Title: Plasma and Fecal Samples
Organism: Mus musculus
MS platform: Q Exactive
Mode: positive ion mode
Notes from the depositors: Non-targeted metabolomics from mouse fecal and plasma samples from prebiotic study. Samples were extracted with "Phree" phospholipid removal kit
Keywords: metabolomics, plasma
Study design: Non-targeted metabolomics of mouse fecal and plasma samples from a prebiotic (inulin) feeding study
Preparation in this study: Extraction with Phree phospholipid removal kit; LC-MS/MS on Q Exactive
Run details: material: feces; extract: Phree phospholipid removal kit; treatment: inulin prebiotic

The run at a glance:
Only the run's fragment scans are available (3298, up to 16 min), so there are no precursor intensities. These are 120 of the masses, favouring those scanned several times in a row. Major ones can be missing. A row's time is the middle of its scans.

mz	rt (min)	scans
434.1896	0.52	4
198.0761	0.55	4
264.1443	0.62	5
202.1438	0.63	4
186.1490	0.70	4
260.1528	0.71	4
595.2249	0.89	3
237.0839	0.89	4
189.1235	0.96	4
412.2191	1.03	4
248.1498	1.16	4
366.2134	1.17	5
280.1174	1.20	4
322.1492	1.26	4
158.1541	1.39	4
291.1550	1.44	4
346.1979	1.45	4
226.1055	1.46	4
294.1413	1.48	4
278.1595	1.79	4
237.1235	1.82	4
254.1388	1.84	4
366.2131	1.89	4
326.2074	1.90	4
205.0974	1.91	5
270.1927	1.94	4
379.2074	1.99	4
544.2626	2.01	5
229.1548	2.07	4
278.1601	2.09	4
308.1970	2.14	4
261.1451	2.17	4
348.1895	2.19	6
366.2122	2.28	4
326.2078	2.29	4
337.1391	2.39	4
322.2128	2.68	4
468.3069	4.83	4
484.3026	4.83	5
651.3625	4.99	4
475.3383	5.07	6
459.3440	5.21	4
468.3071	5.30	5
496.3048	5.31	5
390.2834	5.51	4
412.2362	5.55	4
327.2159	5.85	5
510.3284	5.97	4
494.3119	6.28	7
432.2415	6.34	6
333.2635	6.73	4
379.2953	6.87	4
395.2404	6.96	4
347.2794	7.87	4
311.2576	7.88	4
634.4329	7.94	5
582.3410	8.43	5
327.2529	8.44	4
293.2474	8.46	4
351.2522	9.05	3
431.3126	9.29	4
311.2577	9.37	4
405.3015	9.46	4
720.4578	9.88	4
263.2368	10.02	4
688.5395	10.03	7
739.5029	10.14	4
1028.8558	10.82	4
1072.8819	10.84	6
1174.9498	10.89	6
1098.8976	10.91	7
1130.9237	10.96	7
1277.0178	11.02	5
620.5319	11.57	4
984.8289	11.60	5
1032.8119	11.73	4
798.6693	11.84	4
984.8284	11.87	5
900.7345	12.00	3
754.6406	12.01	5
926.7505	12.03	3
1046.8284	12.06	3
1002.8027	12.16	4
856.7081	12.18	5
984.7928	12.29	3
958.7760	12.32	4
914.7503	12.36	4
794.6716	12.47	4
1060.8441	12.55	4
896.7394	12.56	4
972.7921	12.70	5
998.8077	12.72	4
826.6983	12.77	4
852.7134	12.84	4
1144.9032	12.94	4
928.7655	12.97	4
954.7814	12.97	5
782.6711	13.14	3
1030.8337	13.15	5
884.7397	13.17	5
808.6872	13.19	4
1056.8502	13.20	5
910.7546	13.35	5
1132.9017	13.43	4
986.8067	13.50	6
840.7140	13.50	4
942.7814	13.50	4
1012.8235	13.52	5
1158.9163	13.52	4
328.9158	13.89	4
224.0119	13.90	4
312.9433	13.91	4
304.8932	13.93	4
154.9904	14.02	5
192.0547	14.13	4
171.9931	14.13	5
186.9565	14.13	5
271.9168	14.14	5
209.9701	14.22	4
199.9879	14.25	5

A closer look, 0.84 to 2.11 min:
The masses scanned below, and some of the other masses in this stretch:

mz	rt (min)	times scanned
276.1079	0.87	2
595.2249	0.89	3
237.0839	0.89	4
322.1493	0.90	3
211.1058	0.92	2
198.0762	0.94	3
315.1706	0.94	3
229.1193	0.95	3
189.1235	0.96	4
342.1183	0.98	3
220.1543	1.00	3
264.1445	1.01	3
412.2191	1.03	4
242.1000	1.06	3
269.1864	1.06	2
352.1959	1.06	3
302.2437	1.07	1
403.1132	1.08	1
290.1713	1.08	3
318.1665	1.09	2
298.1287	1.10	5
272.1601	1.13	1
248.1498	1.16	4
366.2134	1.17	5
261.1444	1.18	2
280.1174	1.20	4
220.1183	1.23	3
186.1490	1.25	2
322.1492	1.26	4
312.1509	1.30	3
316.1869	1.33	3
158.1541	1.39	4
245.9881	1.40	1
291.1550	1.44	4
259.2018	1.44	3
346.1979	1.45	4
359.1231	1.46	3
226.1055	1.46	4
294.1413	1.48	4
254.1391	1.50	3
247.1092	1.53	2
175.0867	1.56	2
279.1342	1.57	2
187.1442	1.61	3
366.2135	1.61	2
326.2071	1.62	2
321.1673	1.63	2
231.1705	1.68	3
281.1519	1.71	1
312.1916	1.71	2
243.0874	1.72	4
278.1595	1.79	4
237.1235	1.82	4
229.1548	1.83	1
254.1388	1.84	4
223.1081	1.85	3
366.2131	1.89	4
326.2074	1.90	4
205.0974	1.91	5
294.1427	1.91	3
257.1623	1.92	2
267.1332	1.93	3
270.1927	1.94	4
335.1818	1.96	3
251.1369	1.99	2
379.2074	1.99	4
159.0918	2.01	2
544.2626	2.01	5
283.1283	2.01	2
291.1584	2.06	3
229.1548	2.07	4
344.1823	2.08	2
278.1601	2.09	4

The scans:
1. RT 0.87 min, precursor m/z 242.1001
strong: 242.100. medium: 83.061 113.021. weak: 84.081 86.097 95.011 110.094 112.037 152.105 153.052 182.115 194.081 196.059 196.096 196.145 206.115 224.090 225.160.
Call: C9H17NNaO5+; most likely C9H17NO5 as [M+Na]+. No structure assigned.
Structure candidates for C9H17NO5 [M+Na]+, most likely first:
- pantothenic acid, CC(C)(CO)C(O)C(=O)NCCC(=O)O: 24%
- something else: 76%
Peaks:
- 242.100 C9H17NNaO5+ (precursor)
- 224.090 C9H15NNaO4+
- 196.096 C8H15NNaO3+
- 153.052 C6H10NaO3+
- 152.105 C7H15NNaO+
- 113.021 C3H6NaO3+
- 112.037 C3H7NNaO2+
- 95.011 C3H4NaO2+
- 84.081 C5H10N+

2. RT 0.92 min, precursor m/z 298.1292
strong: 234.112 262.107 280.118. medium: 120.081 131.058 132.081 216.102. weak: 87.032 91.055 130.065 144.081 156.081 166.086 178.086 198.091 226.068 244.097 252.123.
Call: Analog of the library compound (O=CC(NC(Cc1ccccc1)C(=O)O)C(O)C(O)C(O)CO); mass difference -30.0106, -CH2O. So [M+H]+ of C14H19NO6. The formula is firmer than the structure.
Peaks:
- 280.118 C14H18NO5+
- 262.107 C14H16NO4+
- 252.123 C13H18NO4+
- 244.097 C14H14NO3+
- 234.112 C13H16NO3+
- 216.102 C13H14NO2+
- 198.091 C13H12NO+
- 178.086 C10H12NO2+
- 166.086 C9H12NO2+
- 156.081 C11H10N+
- 144.081 C10H10N+
- 132.081 C9H10N+
- 130.065 C9H8N+
- 120.081 C8H10N+
- 91.055 C7H7+

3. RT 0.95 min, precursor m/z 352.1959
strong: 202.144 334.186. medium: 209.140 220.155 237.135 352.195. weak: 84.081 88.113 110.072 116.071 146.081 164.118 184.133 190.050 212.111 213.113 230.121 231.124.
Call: C15H30NO8+; most likely C15H29NO8 as [M+H]+. No structure assigned.
Peaks:
- 352.195 C15H30NO8+ (precursor)
- 334.186 C15H28NO7+
- 237.135 C13H19NO3+•
- 231.124 C11H19O5+
- 220.155 C10H22NO4+
- 202.144 C10H20NO3+
- 190.050 C10H8NO3+
- 184.133 C10H18NO2+
- 146.081 C6H12NO3+
- 116.071 C5H10NO2+
- 88.113 C5H14N+
- 84.081 C5H10N+

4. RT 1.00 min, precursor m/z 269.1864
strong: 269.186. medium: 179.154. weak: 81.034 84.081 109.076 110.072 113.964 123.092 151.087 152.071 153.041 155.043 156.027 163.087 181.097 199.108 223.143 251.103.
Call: Fragments with one fitting formula: 152.071 C8H10NO2+, 151.087 C8H11N2O+, 123.092 C7H11N2+, 109.076 C6H9N2+, 84.081 C5H10N+, 81.034 C5H5O+. Ranked ion formulas (unconfirmed): C14H25N2O3+, score 0.16. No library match.

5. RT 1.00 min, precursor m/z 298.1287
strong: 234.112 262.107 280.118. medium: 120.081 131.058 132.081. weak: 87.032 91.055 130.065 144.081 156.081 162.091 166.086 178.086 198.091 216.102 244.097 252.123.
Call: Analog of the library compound (O=CC(NC(Cc1ccccc1)C(=O)O)C(O)C(O)C(O)CO); mass difference -30.0106, -CH2O. Formula C14H19NO6, [M+H]+. Treat the relationship as a lead only.
Peaks:
- 280.118 C14H18NO5+
- 262.107 C14H16NO4+
- 252.123 C13H18NO4+
- 244.097 C14H14NO3+
- 234.112 C13H16NO3+
- 216.102 C13H14NO2+
- 198.091 C13H12NO+
- 178.086 C10H12NO2+
- 166.086 C9H12NO2+
- 162.091 C10H12NO+
- 156.081 C11H10N+
- 144.081 C10H10N+
- 132.081 C9H10N+
- 130.065 C9H8N+
- 120.081 C8H10N+
- 91.055 C7H7+

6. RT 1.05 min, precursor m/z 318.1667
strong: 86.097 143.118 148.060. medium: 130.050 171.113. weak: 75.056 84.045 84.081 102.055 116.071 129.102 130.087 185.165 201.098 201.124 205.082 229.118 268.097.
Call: C13H24N3O6+; most likely C13H23N3O6 as [M+H]+. No structure assigned. Class: Polypeptides.
Structure candidates for C13H23N3O6 [M+H]+, most likely first:
- Leu-Gly-Glu, CC(C)CC(N)C(=O)NCC(=O)NC(CCC(=O)O)C(=O)O: 10%
- Ile-Gly-Glu, CCC(C)C(N)C(=O)NCC(=O)NC(CCC(=O)O)C(=O)O: 4%
- something else: 86%
Peaks:
- 229.118 C10H17N2O4+
- 205.082 C7H13N2O5+
- 201.124 C9H17N2O3+
- 185.165 C10H21N2O+
- 171.113 C8H15N2O2+
- 148.060 C5H10NO4+
- 143.118 C7H15N2O+
- 130.087 C6H12NO2+
- 130.050 C5H8NO3+
- 129.102 C6H13N2O+
- 116.071 C5H10NO2+
- 102.055 C4H8NO2+
- 86.097 C5H12N+
- 84.081 C5H10N+
- 84.045 C4H6NO+

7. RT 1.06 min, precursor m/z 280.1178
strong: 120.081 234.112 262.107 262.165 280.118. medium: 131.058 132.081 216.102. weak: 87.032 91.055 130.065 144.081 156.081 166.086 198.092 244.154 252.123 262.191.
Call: Ion formula C14H18NO5+; adduct and structure open. Class: Carboxylic acids and derivatives.
Structure candidates for C14H19NO6 [M+H-H2O]+, most likely first:
- O=C(O)C(Cc1ccccc1)NCC(=O)C(O)C(O)CO: 27%
- O=C(O)C(Cc1ccccc1)NCC1(O)OCC(O)C1O: 11%
- something else: 62%
Peaks:
- 280.118 C14H18NO5+ (precursor)
- 262.107 C14H16NO4+
- 252.123 C13H18NO4+
- 234.112 C13H16NO3+
- 216.102 C13H14NO2+
- 198.092 C13H12NO+
- 166.086 C9H12NO2+
- 156.081 C11H10N+
- 144.081 C10H10N+
- 132.081 C9H10N+
- 130.065 C9H8N+
- 120.081 C8H10N+
- 91.055 C7H7+

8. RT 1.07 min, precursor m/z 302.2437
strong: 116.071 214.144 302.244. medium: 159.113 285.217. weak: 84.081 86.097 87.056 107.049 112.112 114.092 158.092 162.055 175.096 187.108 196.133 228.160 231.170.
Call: C15H32N3O3+; most likely C15H31N3O3 as [M+H]+. No structure assigned.
Structure candidates for C15H31N3O3 [M+H]+, most likely first:
- NCCCCNCCCNC(=O)CCCCCCC(=O)O (in silico): 7%
- NCCCNCCCCNC(=O)CCCCCCC(=O)O (in silico): 5%
- something else: 88%
Peaks:
- 302.244 C15H32N3O3+ (precursor)
- 285.217 C15H29N2O3+
- 231.170 C11H23N2O3+
- 214.144 C11H20NO3+
- 187.108 C8H15N2O3+
- 159.113 C7H15N2O2+
- 158.092 C6H12N3O2+
- 116.071 C5H10NO2+
- 114.092 C6H12NO+
- 112.112 C7H14N+
- 107.049 C7H7O+
- 84.081 C5H10N+

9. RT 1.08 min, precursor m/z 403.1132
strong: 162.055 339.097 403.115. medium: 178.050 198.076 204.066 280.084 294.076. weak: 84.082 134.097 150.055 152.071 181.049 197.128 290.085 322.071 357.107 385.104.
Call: C19H19N2O8+; most likely C19H18N2O8 as [M+H]+. No structure assigned. Class: Carboxylic acids and derivatives.
Peaks:
- 403.115 C19H19N2O8+ (precursor)
- 385.104 C19H17N2O7+
- 357.107 C18H17N2O6+
- 339.097 C18H15N2O5+
- 322.071 C18H12NO5+
- 294.076 C17H12NO4+
- 280.084 C16H12N2O3+•
- 204.066 C11H10NO3+
- 198.076 C9H12NO4+
- 181.049 C9H9O4+
- 178.050 C9H8NO3+
- 162.055 C9H8NO2+
- 152.071 C8H10NO2+
- 150.055 C8H8NO2+
- 134.097 C9H12N+
- 84.082 C5H10N+

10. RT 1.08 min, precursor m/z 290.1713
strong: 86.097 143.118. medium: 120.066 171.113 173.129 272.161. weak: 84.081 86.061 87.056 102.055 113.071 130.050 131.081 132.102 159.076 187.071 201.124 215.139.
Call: C12H24N3O5+; most likely C12H23N3O5 as [M+H]+. No structure assigned.
Peaks:
- 272.161 C12H22N3O4+
- 215.139 C10H19N2O3+
- 201.124 C9H17N2O3+
- 187.071 C7H11N2O4+
- 173.129 C8H17N2O2+
- 171.113 C8H15N2O2+
- 159.076 C6H11N2O3+
- 143.118 C7H15N2O+
- 132.102 C6H14NO2+
- 131.081 C5H11N2O2+
- 120.066 C4H10NO3+
- 113.071 C5H9N2O+
- 102.055 C4H8NO2+
- 86.097 C5H12N+
- 86.061 C4H8NO+

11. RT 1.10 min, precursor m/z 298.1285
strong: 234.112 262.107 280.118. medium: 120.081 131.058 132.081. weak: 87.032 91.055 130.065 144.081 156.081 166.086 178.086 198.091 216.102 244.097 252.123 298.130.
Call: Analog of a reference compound (O=CC(NC(Cc1ccccc1)C(=O)O)C(O)C(O)C(O)CO); mass difference -30.0106, -CH2O. Ion C14H20NO6+, neutral C14H19NO6. Treat the relationship as a lead only.
Peaks:
- 298.130 C14H20NO6+ (precursor)
- 280.118 C14H18NO5+
- 262.107 C14H16NO4+
- 252.123 C13H18NO4+
- 244.097 C14H14NO3+
- 234.112 C13H16NO3+
- 216.102 C13H14NO2+
- 198.091 C13H12NO+
- 178.086 C10H12NO2+
- 166.086 C9H12NO2+
- 156.081 C11H10N+
- 144.081 C10H10N+
- 132.081 C9H10N+
- 130.065 C9H8N+
- 120.081 C8H10N+
- 91.055 C7H7+

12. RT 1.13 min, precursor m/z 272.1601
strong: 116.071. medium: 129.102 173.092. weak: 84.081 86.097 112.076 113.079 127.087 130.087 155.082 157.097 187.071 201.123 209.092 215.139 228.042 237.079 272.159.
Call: Tentative composition C12H22N3O4+.
Peaks:
- 272.159 C12H22N3O4+ (precursor)
- 215.139 C10H19N2O3+
- 173.092 C7H13N2O3+
- 157.097 C7H13N2O2+
- 155.082 C7H11N2O2+
- 130.087 C6H12NO2+
- 129.102 C6H13N2O+
- 127.087 C6H11N2O+
- 116.071 C5H10NO2+
- 112.076 C6H10NO+
- 86.097 C5H12N+
- 84.081 C5H10N+

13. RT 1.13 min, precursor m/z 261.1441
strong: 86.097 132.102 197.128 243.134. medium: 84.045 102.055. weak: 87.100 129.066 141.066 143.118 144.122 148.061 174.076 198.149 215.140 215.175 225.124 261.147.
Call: C11H21N2O5+; most likely C11H20N2O5 as [M+H]+. No structure assigned.
Structure candidates for C11H20N2O5 [M+H]+, most likely first:
- Glu-Leu, CC(C)CC(NC(=O)C(N)CCC(=O)O)C(=O)O: 19%
- glutamylisoleucine, CCC(C)C(NC(=O)C(N)CCC(=O)O)C(=O)O: 10%
- something else: 71%
Peaks:
- 261.147 C11H21N2O5+ (precursor)
- 243.134 C11H19N2O4+
- 225.124 C11H17N2O3+
- 215.140 C10H19N2O3+
- 197.128 C10H17N2O2+
- 148.061 C5H10NO4+
- 141.066 C6H9N2O2+
- 132.102 C6H14NO2+
- 129.066 C5H9N2O2+
- 102.055 C4H8NO2+
- 86.097 C5H12N+
- 84.045 C4H6NO+

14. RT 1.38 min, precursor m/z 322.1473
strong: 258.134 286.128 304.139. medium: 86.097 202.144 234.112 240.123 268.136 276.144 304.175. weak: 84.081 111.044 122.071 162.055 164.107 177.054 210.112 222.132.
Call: Fragments with one fitting formula: 122.071 C6H8N3+, 111.044 C6H7O2+, 86.097 C5H12N+, 84.081 C5H10N+. Commonly read as 86.097 (leucine or isoleucine immonium), though other structures fit. No confident formula. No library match.

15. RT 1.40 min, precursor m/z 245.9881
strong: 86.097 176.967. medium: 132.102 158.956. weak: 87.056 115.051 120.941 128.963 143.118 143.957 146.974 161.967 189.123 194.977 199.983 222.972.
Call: Tentative composition C7H4NO9+. Some main peaks are unassigned, so the spectrum may be mixed.

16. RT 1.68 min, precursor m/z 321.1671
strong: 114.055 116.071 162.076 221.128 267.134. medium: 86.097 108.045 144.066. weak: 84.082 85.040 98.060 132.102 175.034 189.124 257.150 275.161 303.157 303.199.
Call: Tentative composition C13H25N2O7+.
Peaks:
- 275.161 C12H23N2O5+
- 267.134 C13H19N2O4+
- 257.150 C12H21N2O4+
- 221.128 C12H17N2O2+
- 189.124 C8H17N2O3+
- 162.076 C6H12NO4+
- 144.066 C6H10NO3+
- 132.102 C6H14NO2+
- 116.071 C5H10NO2+
- 114.055 C5H8NO2+
- 108.045 C6H6NO+
- 98.060 C5H8NO+
- 86.097 C5H12N+
- 85.040 C3H5N2O+
- 84.082 C5H10N+

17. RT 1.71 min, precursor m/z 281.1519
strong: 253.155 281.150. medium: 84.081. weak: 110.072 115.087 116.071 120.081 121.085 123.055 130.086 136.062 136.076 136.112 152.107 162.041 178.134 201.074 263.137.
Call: Fragments with one fitting formula: 136.062 C5H6N5+, 120.081 C8H10N+, 116.071 C5H10NO2+, 115.087 C5H11N2O+, 84.081 C5H10N+. Commonly read as 84.081 (lysine or pipecolate immonium), though other structures fit. No confident formula. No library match.

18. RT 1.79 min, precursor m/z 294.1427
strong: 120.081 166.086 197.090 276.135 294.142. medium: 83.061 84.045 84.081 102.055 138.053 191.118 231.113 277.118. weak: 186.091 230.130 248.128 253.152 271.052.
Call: C12H21N3NaO4+; most likely C12H21N3O4 as [M+Na]+. No structure assigned. This scan alone may not settle the call.
Structure candidates for C12H21N3O4 [M+Na]+, most likely first:
- Gly-Val-Pro, CC(C)C(NC(=O)CN)C(=O)N1CCCC1C(=O)O: 43%
- something else: 57%
Peaks:
- 294.142 C12H21N3NaO4+ (precursor)
- 197.090 C7H14N2NaO3+
- 191.118 C11H15N2O+
- 166.086 C9H12NO2+
- 138.053 C5H9NNaO2+
- 120.081 C8H10N+
- 102.055 C4H8NO2+
- 84.081 C5H10N+
- 84.045 C4H6NO+
- 83.061 C4H7N2+

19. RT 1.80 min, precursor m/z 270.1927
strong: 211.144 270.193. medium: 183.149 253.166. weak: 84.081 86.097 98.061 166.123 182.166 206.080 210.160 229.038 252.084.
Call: Tentatively cyclo(L-Leu-Arg), CC(C)CC1NC(=O)C(CCCNC(=N)N)NC1=O or a related isomer (C12H23N5O2, [M+H]+). Class: Carboxylic acids and derivatives.
Structure candidates for C12H23N5O2 [M+H]+, most likely first:
- cyclo(L-Leu-Arg), CC(C)CC1NC(=O)C(CCCNC(=N)N)NC1=O: 42%
- CCC(C)C1NC(=O)C(CCCNC(=N)N)NC1=O (in silico): 8%
- something else: 50%
Peaks:
- 270.193 C12H24N5O2+ (precursor)
- 253.166 C12H21N4O2+
- 211.144 C11H19N2O2+
- 183.149 C10H19N2O+
- 98.061 C5H8NO+

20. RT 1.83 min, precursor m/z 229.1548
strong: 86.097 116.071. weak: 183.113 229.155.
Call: Tentatively H-Ile-Pro-OH, CCC(C)C(N)C(=O)N1CCCC1C(=O)O or a related isomer (C11H20N2O3, [M+H]+).
Structure candidates for C11H20N2O3 [M+H]+, most likely first:
- H-Ile-Pro-OH, CCC(C)C(N)C(=O)N1CCCC1C(=O)O: 18%
- Leucylproline, CC(C)CC(N)C(=O)N1CCCC1C(=O)O: 14%
- something else: 68%
Peaks:
- 229.155 C11H21N2O3+ (precursor)
- 116.071 C5H10NO2+
- 86.097 C5H12N+

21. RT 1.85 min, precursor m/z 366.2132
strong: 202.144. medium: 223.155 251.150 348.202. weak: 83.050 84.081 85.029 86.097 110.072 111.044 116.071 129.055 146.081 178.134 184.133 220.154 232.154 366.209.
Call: Fragments with one fitting formula: 146.081 C6H12NO3+, 129.055 C6H9O3+, 83.050 C5H7O+. Ranked ion formulas (unconfirmed): C16H32NO8+, score 0.41. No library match.

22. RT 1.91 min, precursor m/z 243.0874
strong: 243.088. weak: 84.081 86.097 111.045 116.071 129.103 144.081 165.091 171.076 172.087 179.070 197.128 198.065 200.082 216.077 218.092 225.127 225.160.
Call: Tentatively lumichrome, Cc1cc2nc3[nH]c(=O)[nH]c(=O)c3nc2cc1C (C12H10N4O2, [M+H]+).
Structure candidates for C12H10N4O2 [M+H]+, most likely first:
- lumichrome, Cc1cc2nc3[nH]c(=O)[nH]c(=O)c3nc2cc1C: 58%
- 8,9-dimethyl-1H-pyrimido[5,4-c]cinnoline-2,4-dione, Cc1cc2nnc3c(=O)[nH]c(=O)[nH]c3c2cc1C: 6%
- Cc1cc2nc3[nH]c(=O)c(=O)[nH]c3nc2cc1C: 5%
- something else: 31%
Peaks:
- 243.088 C12H11N4O2+ (precursor)
- 216.077 C11H10N3O2+
- 200.082 C11H10N3O+
- 179.070 C8H9N3O2+•
- 172.087 C10H10N3+
- 144.081 C10H10N+
- 111.045 C6H7O2+

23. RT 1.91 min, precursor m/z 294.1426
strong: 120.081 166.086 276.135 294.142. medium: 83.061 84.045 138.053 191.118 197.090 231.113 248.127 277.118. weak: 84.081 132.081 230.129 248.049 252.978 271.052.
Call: C12H21N3NaO4+; most likely C12H21N3O4 as [M+Na]+. No structure assigned. This scan alone may not settle the call.
Structure candidates for C12H21N3O4 [M+Na]+, most likely first:
- Gly-Val-Pro, CC(C)C(NC(=O)CN)C(=O)N1CCCC1C(=O)O: 43%
- something else: 57%
Peaks:
- 294.142 C12H21N3NaO4+ (precursor)
- 197.090 C7H14N2NaO3+
- 191.118 C11H15N2O+
- 166.086 C9H12NO2+
- 138.053 C5H9NNaO2+
- 132.081 C9H10N+
- 120.081 C8H10N+
- 84.081 C5H10N+
- 84.045 C4H6NO+
- 83.061 C4H7N2+

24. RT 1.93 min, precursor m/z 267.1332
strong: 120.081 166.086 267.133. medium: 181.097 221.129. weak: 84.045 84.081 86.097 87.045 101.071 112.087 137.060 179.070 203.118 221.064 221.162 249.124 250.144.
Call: [M+H]+ of C13H18N2O4; probably H-Thr-Phe-OH, CC(O)C(N)C(=O)NC(Cc1ccccc1)C(=O)O or a near isomer. Class: Carboxylic acids and derivatives.
Peaks:
- 267.133 C13H19N2O4+ (precursor)
- 249.124 C13H17N2O3+
- 221.129 C12H17N2O2+
- 203.118 C12H15N2O+
- 181.097 C9H13N2O2+
- 166.086 C9H12NO2+
- 137.060 C8H9O2+
- 120.081 C8H10N+
- 87.045 C4H7O2+
- 86.097 C5H12N+
- 84.081 C5H10N+
- 84.045 C4H6NO+

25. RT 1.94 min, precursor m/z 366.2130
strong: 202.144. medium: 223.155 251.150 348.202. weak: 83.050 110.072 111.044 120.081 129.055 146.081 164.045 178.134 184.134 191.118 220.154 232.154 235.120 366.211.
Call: Mass differences fit C6H10O4 to 220.154. Ranked ion formulas (unconfirmed): C16H32NO8+, score 0.74. The first would be C16H31NO8 as [M+H]+. Under C16H32NO8+: assigned product ions: 348.202 C16H30NO7+, 251.150 C11H23O6+, 232.154 C11H22NO4+, 220.154 C10H22NO4+, 202.144 C10H20NO3+, 146.081 C6H12NO3+, 129.055 C6H9O3+, 111.044 C6H7O2+, 83.050 C5H7O+. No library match.

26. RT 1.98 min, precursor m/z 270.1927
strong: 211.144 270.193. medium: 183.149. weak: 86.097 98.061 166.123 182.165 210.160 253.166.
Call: Tentatively cyclo(L-Leu-Arg), CC(C)CC1NC(=O)C(CCCNC(=N)N)NC1=O or a related isomer (C12H23N5O2, [M+H]+). Class: Carboxylic acids and derivatives.
Structure candidates for C12H23N5O2 [M+H]+, most likely first:
- cyclo(L-Leu-Arg), CC(C)CC1NC(=O)C(CCCNC(=N)N)NC1=O: 36%
- CCC(C)C1NC(=O)C(CCCNC(=N)N)NC1=O (in silico): 8%
- something else: 56%
Peaks:
- 270.193 C12H24N5O2+ (precursor)
- 253.166 C12H21N4O2+
- 211.144 C11H19N2O2+
- 183.149 C10H19N2O+
- 98.061 C5H8NO+

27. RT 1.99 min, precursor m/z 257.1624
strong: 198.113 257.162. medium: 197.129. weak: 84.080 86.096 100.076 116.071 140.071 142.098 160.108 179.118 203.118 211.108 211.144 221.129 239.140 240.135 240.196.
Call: Fragments with one fitting formula: 160.108 C6H14N3O2+, 142.098 C6H12N3O+, 116.071 C5H10NO2+, 100.076 C5H10NO+. No confident formula. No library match.

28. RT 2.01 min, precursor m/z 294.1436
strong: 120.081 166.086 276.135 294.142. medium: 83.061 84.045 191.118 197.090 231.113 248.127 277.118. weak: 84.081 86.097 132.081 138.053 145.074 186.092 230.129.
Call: Mass differences fit NH3 to 277.118. Ranked ion formulas (unconfirmed): C14H20N3O4+, score 0.89. The first would be C14H19N3O4 as [M+H]+. Under C14H20N3O4+: fragments: 277.118 C14H17N2O4+, 276.135 C14H18N3O3+, 231.113 C13H15N2O2+, 230.129 C13H16N3O+, 191.118 C11H15N2O+, 186.092 C12H12NO+, 166.086 C9H12NO2+, 132.081 C9H10N+, 120.081 C8H10N+, 86.097 C5H12N+, 84.081 C5H10N+, 84.045 C4H6NO+, 83.061 C4H7N2+. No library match.

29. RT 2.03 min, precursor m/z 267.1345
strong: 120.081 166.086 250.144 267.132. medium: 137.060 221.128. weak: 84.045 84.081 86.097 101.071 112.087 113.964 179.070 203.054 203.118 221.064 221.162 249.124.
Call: Mass differences fit H2O to 249.124, CH2O2 to 221.128. Fragments with one fitting formula: 120.081 C8H10N+, 112.087 C5H10N3+, 86.097 C5H12N+. Commonly read as 120.081 (phenylalanine immonium), though other structures fit. No confident formula. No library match.

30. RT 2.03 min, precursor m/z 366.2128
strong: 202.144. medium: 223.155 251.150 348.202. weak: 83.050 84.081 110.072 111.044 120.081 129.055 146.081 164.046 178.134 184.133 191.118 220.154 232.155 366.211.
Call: Mass differences fit H2O to 348.202, C6H10O4 to 220.154. Ranked ion formulas (unconfirmed): C16H32NO8+, score 0.85. The first would be C16H31NO8 as [M+H]+. Under C16H32NO8+: assigned product ions: 348.202 C16H30NO7+, 251.150 C11H23O6+, 232.155 C11H22NO4+, 220.154 C10H22NO4+, 202.144 C10H20NO3+, 146.081 C6H12NO3+, 129.055 C6H9O3+, 120.081 C8H10N+, 111.044 C6H7O2+, 83.050 C5H7O+. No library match.

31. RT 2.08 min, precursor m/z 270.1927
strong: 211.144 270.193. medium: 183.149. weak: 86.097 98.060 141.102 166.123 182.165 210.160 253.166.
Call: Tentatively cyclo(L-Leu-Arg), CC(C)CC1NC(=O)C(CCCNC(=N)N)NC1=O or a related isomer (C12H23N5O2, [M+H]+). Class: Carboxylic acids and derivatives.
Structure candidates for C12H23N5O2 [M+H]+, most likely first:
- cyclo(L-Leu-Arg), CC(C)CC1NC(=O)C(CCCNC(=N)N)NC1=O: 36%
- CCC(C)C1NC(=O)C(CCCNC(=N)N)NC1=O (in silico): 8%
- something else: 56%
Peaks:
- 270.193 C12H24N5O2+ (precursor)
- 253.166 C12H21N4O2+
- 211.144 C11H19N2O2+
- 210.160 C11H20N3O+
- 183.149 C10H19N2O+
- 98.060 C5H8NO+

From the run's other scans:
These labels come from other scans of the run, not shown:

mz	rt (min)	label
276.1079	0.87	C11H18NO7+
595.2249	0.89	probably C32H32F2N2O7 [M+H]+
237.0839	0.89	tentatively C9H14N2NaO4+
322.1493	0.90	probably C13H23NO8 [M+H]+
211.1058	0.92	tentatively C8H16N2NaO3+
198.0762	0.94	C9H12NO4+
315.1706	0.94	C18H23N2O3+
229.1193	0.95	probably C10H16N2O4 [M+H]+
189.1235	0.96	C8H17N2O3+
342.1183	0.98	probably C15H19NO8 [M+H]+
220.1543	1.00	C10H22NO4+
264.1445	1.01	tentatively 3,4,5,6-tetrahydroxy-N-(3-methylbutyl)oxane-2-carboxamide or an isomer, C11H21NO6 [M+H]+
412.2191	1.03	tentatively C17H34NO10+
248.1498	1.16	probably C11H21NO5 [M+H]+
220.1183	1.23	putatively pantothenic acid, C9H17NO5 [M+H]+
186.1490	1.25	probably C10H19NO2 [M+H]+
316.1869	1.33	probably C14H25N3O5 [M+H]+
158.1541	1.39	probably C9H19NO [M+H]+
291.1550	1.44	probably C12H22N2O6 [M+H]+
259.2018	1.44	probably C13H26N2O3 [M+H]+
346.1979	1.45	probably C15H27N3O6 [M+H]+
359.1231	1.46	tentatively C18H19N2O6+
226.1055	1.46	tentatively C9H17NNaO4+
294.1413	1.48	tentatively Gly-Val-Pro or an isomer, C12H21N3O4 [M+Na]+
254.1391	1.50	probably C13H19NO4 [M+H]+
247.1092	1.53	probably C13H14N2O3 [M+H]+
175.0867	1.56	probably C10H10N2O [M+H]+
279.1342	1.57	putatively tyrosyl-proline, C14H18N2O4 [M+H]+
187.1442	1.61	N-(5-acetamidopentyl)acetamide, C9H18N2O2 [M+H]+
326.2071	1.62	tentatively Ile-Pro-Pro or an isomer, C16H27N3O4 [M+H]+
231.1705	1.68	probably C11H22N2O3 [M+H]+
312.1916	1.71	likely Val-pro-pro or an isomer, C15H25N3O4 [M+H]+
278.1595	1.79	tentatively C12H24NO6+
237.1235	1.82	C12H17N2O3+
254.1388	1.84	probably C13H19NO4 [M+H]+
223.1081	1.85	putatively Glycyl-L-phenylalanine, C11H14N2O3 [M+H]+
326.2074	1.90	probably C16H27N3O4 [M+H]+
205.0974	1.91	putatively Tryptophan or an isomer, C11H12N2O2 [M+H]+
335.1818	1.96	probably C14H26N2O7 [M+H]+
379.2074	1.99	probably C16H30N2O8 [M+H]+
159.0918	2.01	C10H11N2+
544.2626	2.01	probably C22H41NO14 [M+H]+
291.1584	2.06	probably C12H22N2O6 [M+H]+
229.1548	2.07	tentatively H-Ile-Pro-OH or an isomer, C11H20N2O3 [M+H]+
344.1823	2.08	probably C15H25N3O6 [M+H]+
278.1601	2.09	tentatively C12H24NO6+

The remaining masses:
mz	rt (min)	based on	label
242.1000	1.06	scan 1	probably C9H17NO5 [M+Na]+
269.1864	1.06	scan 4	no label
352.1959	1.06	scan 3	probably C15H29NO8 [M+H]+
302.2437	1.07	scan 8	probably C15H31N3O3 [M+H]+
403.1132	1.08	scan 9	probably C19H18N2O8 [M+H]+
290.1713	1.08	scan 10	probably C12H23N3O5 [M+H]+
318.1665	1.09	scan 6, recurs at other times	probably C13H23N3O6 [M+H]+ (perhaps background, or a peak's tail)
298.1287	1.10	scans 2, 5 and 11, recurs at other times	probably C14H19NO6 [M+H]+ (perhaps background, or a peak's tail)
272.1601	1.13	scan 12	tentatively C12H22N3O4+
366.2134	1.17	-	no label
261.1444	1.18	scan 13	probably C11H20N2O5 [M+H]+
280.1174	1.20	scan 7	C14H18NO5+
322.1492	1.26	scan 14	no label
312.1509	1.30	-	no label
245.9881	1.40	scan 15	tentatively C7H4NO9+ (the spectrum may be mixed)
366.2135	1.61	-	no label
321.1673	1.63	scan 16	tentatively C13H25N2O7+
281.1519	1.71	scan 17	no label
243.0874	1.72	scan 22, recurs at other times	tentatively lumichrome, C12H10N4O2 [M+H]+ (perhaps background, or a peak's tail)
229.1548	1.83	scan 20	tentatively H-Ile-Pro-OH or an isomer, C11H20N2O3 [M+H]+
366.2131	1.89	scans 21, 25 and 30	no label
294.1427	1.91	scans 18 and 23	probably C12H21N3O4 [M+Na]+
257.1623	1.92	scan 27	no label
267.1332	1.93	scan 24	likely H-Thr-Phe-OH or an isomer, C13H18N2O4 [M+H]+
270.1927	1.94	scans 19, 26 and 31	tentatively cyclo(L-Leu-Arg) or an isomer, C12H23N5O2 [M+H]+
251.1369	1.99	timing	probably [M+Na]+ of the molecule that gives 229.1548 (tentatively H-Ile-Pro-OH or an isomer)
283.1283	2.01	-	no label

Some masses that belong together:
- At 2.07 min, 2 masses probably come from one molecule, tentatively H-Ile-Pro-OH or an isomer (C11H20N2O3): 229.1548 [M+H]+ and 251.1369 [M+Na]+.